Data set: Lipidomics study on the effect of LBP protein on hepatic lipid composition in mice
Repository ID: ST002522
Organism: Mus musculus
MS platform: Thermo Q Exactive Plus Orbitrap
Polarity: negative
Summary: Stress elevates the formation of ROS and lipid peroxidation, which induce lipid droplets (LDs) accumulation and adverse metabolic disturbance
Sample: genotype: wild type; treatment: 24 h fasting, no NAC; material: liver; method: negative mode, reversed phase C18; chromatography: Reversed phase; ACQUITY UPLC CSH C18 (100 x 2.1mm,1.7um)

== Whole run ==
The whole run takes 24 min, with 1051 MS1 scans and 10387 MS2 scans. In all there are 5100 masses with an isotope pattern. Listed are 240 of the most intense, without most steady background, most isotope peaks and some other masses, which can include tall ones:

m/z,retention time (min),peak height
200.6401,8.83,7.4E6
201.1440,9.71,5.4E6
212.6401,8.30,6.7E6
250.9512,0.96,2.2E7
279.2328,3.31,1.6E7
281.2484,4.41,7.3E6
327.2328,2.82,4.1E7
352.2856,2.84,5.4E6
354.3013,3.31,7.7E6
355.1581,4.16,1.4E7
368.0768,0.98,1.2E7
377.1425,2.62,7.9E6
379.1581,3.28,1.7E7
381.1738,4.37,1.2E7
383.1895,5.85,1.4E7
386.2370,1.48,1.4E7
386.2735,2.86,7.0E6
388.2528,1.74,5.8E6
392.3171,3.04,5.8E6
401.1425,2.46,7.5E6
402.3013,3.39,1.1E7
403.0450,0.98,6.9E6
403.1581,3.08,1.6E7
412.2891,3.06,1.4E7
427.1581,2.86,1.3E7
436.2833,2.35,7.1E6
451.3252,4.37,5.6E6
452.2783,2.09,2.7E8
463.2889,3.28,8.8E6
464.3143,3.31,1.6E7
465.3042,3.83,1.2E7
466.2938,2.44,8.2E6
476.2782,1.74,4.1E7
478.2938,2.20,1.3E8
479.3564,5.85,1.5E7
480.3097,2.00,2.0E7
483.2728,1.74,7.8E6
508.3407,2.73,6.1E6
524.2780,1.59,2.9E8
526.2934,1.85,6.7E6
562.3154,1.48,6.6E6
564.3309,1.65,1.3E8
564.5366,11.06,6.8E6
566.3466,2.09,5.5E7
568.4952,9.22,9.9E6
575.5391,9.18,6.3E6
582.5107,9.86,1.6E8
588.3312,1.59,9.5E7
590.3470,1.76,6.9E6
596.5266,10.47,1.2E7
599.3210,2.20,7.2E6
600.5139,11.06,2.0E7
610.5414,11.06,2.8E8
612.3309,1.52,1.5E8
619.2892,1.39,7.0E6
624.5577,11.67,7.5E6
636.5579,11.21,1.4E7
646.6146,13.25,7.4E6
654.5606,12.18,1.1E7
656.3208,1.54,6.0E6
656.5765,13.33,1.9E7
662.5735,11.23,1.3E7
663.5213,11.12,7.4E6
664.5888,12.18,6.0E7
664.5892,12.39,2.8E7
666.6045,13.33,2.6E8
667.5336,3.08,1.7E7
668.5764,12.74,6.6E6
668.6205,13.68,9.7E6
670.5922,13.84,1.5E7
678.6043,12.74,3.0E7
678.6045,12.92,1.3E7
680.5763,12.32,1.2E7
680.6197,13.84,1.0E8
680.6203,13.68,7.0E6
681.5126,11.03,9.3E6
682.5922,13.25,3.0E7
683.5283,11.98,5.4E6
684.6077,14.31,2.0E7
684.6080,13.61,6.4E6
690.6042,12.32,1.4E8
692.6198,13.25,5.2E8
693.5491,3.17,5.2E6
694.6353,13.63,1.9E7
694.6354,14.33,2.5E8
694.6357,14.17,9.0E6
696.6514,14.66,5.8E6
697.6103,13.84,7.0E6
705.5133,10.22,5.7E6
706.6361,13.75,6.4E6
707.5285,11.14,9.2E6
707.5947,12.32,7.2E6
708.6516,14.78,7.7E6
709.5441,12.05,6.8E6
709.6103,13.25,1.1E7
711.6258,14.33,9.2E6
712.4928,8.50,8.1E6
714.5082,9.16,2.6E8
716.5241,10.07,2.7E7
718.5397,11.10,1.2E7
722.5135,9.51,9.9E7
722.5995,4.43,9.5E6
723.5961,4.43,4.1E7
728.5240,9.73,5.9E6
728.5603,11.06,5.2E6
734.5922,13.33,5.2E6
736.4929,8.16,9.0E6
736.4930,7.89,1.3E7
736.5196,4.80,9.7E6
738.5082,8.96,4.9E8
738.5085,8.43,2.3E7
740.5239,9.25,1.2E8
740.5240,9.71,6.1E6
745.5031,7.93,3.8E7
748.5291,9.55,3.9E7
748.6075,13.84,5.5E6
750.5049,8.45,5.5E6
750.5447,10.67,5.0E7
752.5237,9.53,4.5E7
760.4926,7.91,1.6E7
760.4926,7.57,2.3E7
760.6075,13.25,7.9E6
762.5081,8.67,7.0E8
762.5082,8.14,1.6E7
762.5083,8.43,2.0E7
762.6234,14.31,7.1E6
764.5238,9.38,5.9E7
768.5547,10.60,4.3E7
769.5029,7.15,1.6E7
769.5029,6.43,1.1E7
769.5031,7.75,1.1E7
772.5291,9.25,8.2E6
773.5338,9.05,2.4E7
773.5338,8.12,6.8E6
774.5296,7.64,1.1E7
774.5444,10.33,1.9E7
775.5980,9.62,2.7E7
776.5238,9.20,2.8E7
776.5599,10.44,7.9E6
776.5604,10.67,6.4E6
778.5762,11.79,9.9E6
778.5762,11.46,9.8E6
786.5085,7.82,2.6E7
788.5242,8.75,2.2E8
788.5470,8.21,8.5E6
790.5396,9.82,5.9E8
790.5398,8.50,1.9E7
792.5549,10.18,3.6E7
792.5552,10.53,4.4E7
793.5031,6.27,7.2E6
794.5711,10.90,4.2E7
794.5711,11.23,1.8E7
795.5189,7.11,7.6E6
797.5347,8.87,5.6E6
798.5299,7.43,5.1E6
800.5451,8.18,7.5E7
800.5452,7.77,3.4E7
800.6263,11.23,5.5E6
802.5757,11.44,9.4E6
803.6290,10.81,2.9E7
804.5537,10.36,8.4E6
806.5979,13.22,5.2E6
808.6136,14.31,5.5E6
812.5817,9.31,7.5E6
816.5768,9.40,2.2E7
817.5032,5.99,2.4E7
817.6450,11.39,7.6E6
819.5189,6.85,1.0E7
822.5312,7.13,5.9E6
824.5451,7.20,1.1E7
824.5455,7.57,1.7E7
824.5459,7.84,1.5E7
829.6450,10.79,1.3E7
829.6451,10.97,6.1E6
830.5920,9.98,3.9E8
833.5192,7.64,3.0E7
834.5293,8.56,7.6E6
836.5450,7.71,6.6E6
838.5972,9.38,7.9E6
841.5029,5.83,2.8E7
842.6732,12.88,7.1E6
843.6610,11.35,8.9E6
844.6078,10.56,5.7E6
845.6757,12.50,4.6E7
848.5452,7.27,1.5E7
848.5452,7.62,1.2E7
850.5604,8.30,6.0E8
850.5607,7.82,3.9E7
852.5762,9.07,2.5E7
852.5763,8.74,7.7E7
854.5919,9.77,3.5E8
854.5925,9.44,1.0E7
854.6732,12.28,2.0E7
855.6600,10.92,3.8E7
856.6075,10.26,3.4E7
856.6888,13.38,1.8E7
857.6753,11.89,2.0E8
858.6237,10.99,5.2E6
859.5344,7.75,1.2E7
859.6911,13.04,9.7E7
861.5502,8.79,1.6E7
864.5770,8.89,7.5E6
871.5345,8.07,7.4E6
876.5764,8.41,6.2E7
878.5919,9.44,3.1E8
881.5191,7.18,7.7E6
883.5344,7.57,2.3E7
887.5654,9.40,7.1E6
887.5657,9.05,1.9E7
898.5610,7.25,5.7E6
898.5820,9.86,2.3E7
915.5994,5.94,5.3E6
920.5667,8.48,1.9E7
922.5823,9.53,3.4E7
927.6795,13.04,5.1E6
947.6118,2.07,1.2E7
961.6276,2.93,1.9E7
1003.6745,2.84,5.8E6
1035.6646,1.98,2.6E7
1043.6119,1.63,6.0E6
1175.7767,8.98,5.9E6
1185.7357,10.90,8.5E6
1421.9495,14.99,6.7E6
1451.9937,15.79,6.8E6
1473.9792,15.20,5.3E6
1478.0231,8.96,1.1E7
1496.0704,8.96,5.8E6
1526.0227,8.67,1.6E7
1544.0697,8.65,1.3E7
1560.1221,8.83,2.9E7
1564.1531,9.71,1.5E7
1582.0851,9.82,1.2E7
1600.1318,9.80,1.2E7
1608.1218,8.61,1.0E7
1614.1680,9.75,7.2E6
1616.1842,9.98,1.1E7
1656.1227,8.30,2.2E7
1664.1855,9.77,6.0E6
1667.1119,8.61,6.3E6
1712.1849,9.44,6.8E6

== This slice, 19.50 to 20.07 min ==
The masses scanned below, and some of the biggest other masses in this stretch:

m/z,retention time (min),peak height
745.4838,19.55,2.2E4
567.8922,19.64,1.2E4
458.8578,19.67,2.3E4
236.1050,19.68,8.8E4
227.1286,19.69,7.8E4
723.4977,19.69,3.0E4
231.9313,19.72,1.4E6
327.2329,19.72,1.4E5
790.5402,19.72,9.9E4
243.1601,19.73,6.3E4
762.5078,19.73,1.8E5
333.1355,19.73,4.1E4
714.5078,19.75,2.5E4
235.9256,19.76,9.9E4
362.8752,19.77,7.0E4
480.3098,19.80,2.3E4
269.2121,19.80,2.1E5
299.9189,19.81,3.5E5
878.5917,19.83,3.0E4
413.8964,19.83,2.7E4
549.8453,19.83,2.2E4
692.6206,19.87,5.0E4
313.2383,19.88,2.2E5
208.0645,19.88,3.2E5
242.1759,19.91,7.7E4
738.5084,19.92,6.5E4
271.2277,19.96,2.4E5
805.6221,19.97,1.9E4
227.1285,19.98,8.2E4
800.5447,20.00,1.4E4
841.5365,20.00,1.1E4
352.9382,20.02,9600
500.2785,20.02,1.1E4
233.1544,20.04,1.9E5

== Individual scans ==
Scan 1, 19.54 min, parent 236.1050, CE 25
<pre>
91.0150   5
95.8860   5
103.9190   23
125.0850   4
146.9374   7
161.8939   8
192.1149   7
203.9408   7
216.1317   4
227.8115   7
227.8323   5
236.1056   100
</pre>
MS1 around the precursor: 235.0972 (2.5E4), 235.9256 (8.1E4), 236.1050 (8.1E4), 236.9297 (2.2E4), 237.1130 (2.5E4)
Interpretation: Likely inorganic or metal-containing ion. This scan alone may not settle the call. The spectrum may be mixed.

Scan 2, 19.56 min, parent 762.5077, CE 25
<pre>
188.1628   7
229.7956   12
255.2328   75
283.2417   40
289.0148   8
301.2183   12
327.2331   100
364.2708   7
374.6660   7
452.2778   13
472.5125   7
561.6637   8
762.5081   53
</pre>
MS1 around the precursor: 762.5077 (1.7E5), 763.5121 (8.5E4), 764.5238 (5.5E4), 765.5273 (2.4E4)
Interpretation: Ion C43H73NO8P-, likely [M-H]- of C43H74NO8P; structure open. Likely class: Glycerophospholipids.
Peak formulas, by exact mass: 762.5081: C43H73NO8P- (precursor); 452.2778: C21H43NO7P-; 327.2331: C22H31O2-; 255.2328: C16H31O2-

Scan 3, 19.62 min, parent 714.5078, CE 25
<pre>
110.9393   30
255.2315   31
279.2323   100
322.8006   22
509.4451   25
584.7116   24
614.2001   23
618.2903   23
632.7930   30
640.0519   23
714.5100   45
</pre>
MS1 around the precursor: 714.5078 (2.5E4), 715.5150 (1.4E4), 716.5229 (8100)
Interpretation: Probably PE 34:2, C39H74NO8P, as [M-H]-.

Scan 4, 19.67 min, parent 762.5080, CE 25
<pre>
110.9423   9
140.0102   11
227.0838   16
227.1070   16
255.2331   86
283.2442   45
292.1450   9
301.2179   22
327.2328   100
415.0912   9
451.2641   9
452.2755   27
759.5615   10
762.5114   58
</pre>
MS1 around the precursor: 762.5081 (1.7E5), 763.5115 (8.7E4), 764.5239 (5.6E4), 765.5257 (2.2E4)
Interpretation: Level 3: PE 16:0_22:6 | C43H74NO8P | [M-H]-.
Peak formulas, by exact mass: 762.5114: C43H73NO8P- (precursor); 327.2328: C22H31O2-; 301.2179: C20H29O2-; 255.2331: C16H31O2-; 227.1070: C15H15O2-; 227.0838: C11H16O3P-

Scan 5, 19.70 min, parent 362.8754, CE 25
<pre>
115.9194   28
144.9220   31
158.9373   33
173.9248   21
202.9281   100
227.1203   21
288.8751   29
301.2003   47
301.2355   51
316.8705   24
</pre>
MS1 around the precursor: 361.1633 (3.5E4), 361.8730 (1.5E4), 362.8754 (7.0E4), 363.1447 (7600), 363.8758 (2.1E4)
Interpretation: Likely inorganic or metal-containing ion.

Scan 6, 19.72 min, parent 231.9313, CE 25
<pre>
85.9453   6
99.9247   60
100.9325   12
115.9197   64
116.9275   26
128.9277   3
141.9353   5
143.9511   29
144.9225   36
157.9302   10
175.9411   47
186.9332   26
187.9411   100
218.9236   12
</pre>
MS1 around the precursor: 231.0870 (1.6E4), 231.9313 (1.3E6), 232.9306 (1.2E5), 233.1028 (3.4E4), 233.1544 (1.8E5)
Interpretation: Likely inorganic or metal-containing ion.

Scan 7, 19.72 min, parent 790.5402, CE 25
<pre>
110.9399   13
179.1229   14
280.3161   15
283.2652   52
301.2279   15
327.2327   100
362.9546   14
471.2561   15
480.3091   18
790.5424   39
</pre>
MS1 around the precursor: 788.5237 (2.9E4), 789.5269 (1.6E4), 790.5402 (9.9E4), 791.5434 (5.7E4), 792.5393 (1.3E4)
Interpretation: Ion C45H77NO8P-, likely [M-H]- of C45H78NO8P; structure open.

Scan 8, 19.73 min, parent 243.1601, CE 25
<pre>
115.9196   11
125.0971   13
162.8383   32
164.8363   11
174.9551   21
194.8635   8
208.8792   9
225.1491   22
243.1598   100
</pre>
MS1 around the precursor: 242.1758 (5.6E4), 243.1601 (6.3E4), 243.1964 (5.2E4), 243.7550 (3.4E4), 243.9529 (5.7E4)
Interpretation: Losses from the precursor: H2O to 225.1491. No formula scored well. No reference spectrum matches. The spectrum may be mixed.

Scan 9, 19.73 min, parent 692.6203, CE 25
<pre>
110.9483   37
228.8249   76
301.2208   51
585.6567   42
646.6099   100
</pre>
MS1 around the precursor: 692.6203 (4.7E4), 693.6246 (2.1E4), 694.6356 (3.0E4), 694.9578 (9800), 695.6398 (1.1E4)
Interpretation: Ion formula probably C43H82NO5-. Some main peaks are unassigned, so the spectrum may be mixed.

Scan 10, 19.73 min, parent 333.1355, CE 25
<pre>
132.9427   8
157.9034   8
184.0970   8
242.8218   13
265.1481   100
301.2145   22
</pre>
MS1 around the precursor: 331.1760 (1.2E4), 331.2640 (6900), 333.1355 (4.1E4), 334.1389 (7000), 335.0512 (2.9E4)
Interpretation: Ion C13H26NaO6S-, likely [M-H+HCOONa]- of C12H26O4S; structure open. This ion alone may not settle the call.
Peak formulas, by exact mass: 265.1481: C12H25O4S- (loss of CHNaO2)

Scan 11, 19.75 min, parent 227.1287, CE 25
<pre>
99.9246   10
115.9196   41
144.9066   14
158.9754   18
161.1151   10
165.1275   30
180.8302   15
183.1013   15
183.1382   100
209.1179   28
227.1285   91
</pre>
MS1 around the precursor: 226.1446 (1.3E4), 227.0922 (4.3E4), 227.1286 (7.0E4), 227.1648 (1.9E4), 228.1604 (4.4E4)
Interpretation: A weak lead: FA 12:2;O2, C12H20O4, [M-H]-. The spectrum may be mixed.
Peak formulas, by exact mass: 227.1285: C12H19O4- (precursor); 209.1179: C12H17O3- (loss of H2O); 183.1382: C11H19O2- (loss of CO2); 165.1275: C11H17O- (loss of CH2O3)

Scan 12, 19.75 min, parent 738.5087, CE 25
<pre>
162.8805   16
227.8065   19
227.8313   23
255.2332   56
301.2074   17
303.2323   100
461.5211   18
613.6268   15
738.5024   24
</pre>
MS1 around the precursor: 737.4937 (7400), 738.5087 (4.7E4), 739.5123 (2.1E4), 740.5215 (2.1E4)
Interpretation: Ion C41H73NO8P-, likely [M-H]- of C41H74NO8P; structure open. Likely class: Glycerophospholipids.
Peak formulas, by exact mass: 738.5024: C41H73NO8P- (precursor); 303.2323: C20H31O2-; 255.2332: C16H31O2-

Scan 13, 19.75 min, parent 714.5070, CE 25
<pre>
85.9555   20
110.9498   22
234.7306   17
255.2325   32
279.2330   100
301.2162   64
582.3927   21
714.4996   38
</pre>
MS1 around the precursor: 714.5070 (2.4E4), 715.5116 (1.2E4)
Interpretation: Ion C39H73NO8P-, likely [M-H]- of C39H74NO8P; structure open. Likely class: Glycerophospholipids.
Peak formulas, by exact mass: 714.4996: C39H73NO8P- (precursor); 582.3927: C32H57NO6P-; 301.2162: C20H29O2-; 279.2330: C18H31O2-; 255.2325: C16H31O2-

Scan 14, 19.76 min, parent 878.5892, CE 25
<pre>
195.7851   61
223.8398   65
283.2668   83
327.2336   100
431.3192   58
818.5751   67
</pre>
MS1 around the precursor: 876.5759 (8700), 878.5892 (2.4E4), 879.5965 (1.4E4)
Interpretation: The ion is C49H85NO10P-. This scan alone may not settle the call.

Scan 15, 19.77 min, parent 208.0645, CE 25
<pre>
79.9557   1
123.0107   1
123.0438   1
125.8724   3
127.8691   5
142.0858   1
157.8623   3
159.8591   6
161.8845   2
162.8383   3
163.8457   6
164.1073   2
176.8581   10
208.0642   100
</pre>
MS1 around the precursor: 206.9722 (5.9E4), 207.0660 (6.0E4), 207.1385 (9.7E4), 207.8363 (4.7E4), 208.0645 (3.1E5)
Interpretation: Likely inorganic or metal-containing ion.

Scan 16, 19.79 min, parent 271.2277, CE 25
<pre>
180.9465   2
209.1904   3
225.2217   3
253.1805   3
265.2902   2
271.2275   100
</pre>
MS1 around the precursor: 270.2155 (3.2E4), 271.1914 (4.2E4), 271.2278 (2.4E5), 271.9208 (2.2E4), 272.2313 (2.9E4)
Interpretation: The ion is C16H31O3-.

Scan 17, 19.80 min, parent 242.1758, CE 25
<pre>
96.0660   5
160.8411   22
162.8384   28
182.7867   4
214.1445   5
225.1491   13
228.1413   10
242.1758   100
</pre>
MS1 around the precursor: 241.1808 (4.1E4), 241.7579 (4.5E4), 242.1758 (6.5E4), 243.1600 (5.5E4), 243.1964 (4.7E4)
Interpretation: Losses from the precursor: NH3 to 225.1491, C2H4 to 214.1445. No formula scored well. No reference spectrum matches.

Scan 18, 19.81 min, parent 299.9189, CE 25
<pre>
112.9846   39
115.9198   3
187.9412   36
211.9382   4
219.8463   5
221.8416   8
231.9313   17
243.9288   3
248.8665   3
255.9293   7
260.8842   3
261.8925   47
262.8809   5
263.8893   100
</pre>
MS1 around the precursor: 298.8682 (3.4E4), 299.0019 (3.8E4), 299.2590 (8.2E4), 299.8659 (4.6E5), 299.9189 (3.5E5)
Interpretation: Likely inorganic or metal-containing ion. The spectrum may be mixed.

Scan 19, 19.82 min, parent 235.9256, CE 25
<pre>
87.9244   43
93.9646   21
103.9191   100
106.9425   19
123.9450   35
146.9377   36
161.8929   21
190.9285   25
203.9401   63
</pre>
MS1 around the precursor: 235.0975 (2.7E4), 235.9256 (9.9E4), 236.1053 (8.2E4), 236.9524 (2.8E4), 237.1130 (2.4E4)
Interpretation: Likely inorganic or metal-containing ion. The spectrum may be mixed.

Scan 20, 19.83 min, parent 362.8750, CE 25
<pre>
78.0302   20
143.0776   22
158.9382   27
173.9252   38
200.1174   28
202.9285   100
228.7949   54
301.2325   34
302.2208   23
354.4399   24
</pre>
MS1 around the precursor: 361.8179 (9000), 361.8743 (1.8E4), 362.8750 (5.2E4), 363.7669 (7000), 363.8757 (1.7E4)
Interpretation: Likely inorganic or metal-containing ion. This scan alone may not settle the call.

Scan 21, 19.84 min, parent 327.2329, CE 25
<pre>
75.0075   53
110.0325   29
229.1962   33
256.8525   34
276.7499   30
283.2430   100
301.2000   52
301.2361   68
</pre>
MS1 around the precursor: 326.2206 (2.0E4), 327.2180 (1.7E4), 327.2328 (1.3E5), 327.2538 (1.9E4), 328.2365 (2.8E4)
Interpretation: The ion is C22H31O2-. Possibly formed in the source.

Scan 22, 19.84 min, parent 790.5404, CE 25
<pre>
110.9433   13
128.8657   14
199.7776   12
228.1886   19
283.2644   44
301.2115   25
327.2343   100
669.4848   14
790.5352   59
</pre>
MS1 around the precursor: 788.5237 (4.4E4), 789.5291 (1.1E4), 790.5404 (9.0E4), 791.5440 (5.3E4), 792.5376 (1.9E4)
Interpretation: Ion formula probably C45H77NO8P-.

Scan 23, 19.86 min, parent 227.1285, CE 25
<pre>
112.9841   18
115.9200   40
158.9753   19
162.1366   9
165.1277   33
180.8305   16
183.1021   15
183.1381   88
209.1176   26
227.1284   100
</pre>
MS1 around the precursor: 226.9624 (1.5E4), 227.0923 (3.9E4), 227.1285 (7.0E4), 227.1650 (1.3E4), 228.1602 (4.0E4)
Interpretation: A weak lead: FA 12:2;O2, C12H20O4, [M-H]-. The spectrum may be mixed.
Peak formulas, by exact mass: 227.1284: C12H19O4- (precursor); 209.1176: C12H17O3- (loss of H2O); 183.1381: C11H19O2- (loss of CO2); 183.1021: C10H15O3- (loss of C2H4O); 165.1277: C11H17O- (loss of CH2O3)

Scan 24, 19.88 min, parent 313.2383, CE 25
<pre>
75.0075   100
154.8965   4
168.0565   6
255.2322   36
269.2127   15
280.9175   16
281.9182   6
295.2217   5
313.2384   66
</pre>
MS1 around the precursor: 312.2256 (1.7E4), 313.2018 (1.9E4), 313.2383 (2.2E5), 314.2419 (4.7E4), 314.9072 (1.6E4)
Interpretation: Ion C18H33O4-, likely [M-H]- of C18H34O4; structure open.

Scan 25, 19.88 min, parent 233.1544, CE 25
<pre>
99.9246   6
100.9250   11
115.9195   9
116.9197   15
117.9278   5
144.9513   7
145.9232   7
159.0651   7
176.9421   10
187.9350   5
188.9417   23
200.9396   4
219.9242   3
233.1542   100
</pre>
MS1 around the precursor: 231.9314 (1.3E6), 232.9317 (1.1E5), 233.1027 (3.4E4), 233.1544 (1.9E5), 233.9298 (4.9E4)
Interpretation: Likely inorganic or metal-containing ion.

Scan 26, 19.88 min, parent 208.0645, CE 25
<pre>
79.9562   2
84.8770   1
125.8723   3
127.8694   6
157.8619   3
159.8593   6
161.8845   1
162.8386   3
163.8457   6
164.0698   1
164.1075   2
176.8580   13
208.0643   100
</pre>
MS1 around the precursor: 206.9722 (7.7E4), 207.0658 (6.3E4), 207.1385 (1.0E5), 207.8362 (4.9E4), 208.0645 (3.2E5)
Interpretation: Likely inorganic or metal-containing ion.

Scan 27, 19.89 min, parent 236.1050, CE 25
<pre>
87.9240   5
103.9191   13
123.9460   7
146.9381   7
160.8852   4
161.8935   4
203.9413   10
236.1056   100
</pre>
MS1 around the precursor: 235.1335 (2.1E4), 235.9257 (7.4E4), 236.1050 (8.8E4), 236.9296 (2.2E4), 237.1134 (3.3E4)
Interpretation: Likely inorganic or metal-containing ion. The spectrum may be mixed.

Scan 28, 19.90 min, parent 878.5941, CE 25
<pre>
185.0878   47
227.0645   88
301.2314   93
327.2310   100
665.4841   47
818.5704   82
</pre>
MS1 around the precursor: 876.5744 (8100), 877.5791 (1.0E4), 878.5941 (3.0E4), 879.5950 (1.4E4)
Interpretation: Ion C49H85NO10P-, likely [M+HCOO]- of C48H84NO8P; structure open.

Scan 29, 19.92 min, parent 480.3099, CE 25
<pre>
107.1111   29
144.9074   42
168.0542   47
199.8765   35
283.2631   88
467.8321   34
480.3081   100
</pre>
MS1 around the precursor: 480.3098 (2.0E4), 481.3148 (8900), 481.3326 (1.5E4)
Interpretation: A weak lead: LPE 18:0, C23H48NO7P, [M-H]-.

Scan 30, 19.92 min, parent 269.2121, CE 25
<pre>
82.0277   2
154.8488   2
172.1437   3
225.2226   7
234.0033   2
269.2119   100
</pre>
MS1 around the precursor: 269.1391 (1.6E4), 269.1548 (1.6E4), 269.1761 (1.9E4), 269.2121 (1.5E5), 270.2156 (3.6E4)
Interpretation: Ion formula probably C16H29O3-.

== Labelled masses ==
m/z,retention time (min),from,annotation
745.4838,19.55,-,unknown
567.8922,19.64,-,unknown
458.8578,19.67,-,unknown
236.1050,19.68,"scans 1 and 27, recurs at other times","probably an inorganic or metal-containing ion (perhaps background, or a peak's tail)"
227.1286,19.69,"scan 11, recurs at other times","tentatively FA 12:2;O2, C12H20O4 [M-H]- (the spectrum may be mixed) (perhaps background, or a peak's tail)"
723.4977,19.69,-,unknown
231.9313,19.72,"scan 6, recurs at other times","probably an inorganic or metal-containing ion (perhaps background, or a peak's tail)"
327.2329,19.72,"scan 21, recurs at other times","probably C22H31O2- (perhaps background, or a peak's tail)"
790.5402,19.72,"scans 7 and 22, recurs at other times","probably C45H78NO8P [M-H]- (perhaps background, or a peak's tail)"
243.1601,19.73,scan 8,unknown
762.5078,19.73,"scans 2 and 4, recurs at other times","PE 16:0_22:6, C43H74NO8P [M-H]- (perhaps background, or a peak's tail)"
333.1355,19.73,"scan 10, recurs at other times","probably C12H26O4S [M-H+HCOONa]- (perhaps background, or a peak's tail)"
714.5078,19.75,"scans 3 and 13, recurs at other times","likely PE 34:2, C39H74NO8P [M-H]- (perhaps background, or a peak's tail)"
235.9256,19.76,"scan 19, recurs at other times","probably an inorganic or metal-containing ion (perhaps background, or a peak's tail)"
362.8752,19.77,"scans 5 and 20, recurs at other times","probably an inorganic or metal-containing ion (perhaps background, or a peak's tail)"
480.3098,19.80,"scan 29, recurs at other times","tentatively LPE 18:0, C23H48NO7P [M-H]- (perhaps background, or a peak's tail)"
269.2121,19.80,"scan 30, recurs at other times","tentatively C16H29O3- (perhaps background, or a peak's tail)"
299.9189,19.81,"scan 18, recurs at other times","probably an inorganic or metal-containing ion (perhaps background, or a peak's tail)"
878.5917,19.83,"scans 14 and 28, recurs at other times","probably C48H84NO8P [M+HCOO]- (perhaps background, or a peak's tail)"
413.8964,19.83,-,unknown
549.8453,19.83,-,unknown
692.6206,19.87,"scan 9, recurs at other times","tentatively C43H82NO5- (the spectrum may be mixed) (perhaps background, or a peak's tail)"
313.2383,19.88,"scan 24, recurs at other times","probably C18H34O4 [M-H]- (perhaps background, or a peak's tail)"
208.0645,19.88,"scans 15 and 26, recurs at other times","probably an inorganic or metal-containing ion (perhaps background, or a peak's tail)"
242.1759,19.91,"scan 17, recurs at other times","unknown (perhaps background, or a peak's tail)"
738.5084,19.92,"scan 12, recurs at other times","probably C41H74NO8P [M-H]- (perhaps background, or a peak's tail)"
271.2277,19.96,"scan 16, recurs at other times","probably C16H31O3- (perhaps background, or a peak's tail)"
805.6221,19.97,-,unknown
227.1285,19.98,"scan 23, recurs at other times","tentatively FA 12:2;O2, C12H20O4 [M-H]- (the spectrum may be mixed) (perhaps background, or a peak's tail)"
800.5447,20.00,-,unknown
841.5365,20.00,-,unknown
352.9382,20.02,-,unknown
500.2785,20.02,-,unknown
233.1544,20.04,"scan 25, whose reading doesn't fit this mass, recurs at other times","unknown (perhaps background, or a peak's tail)"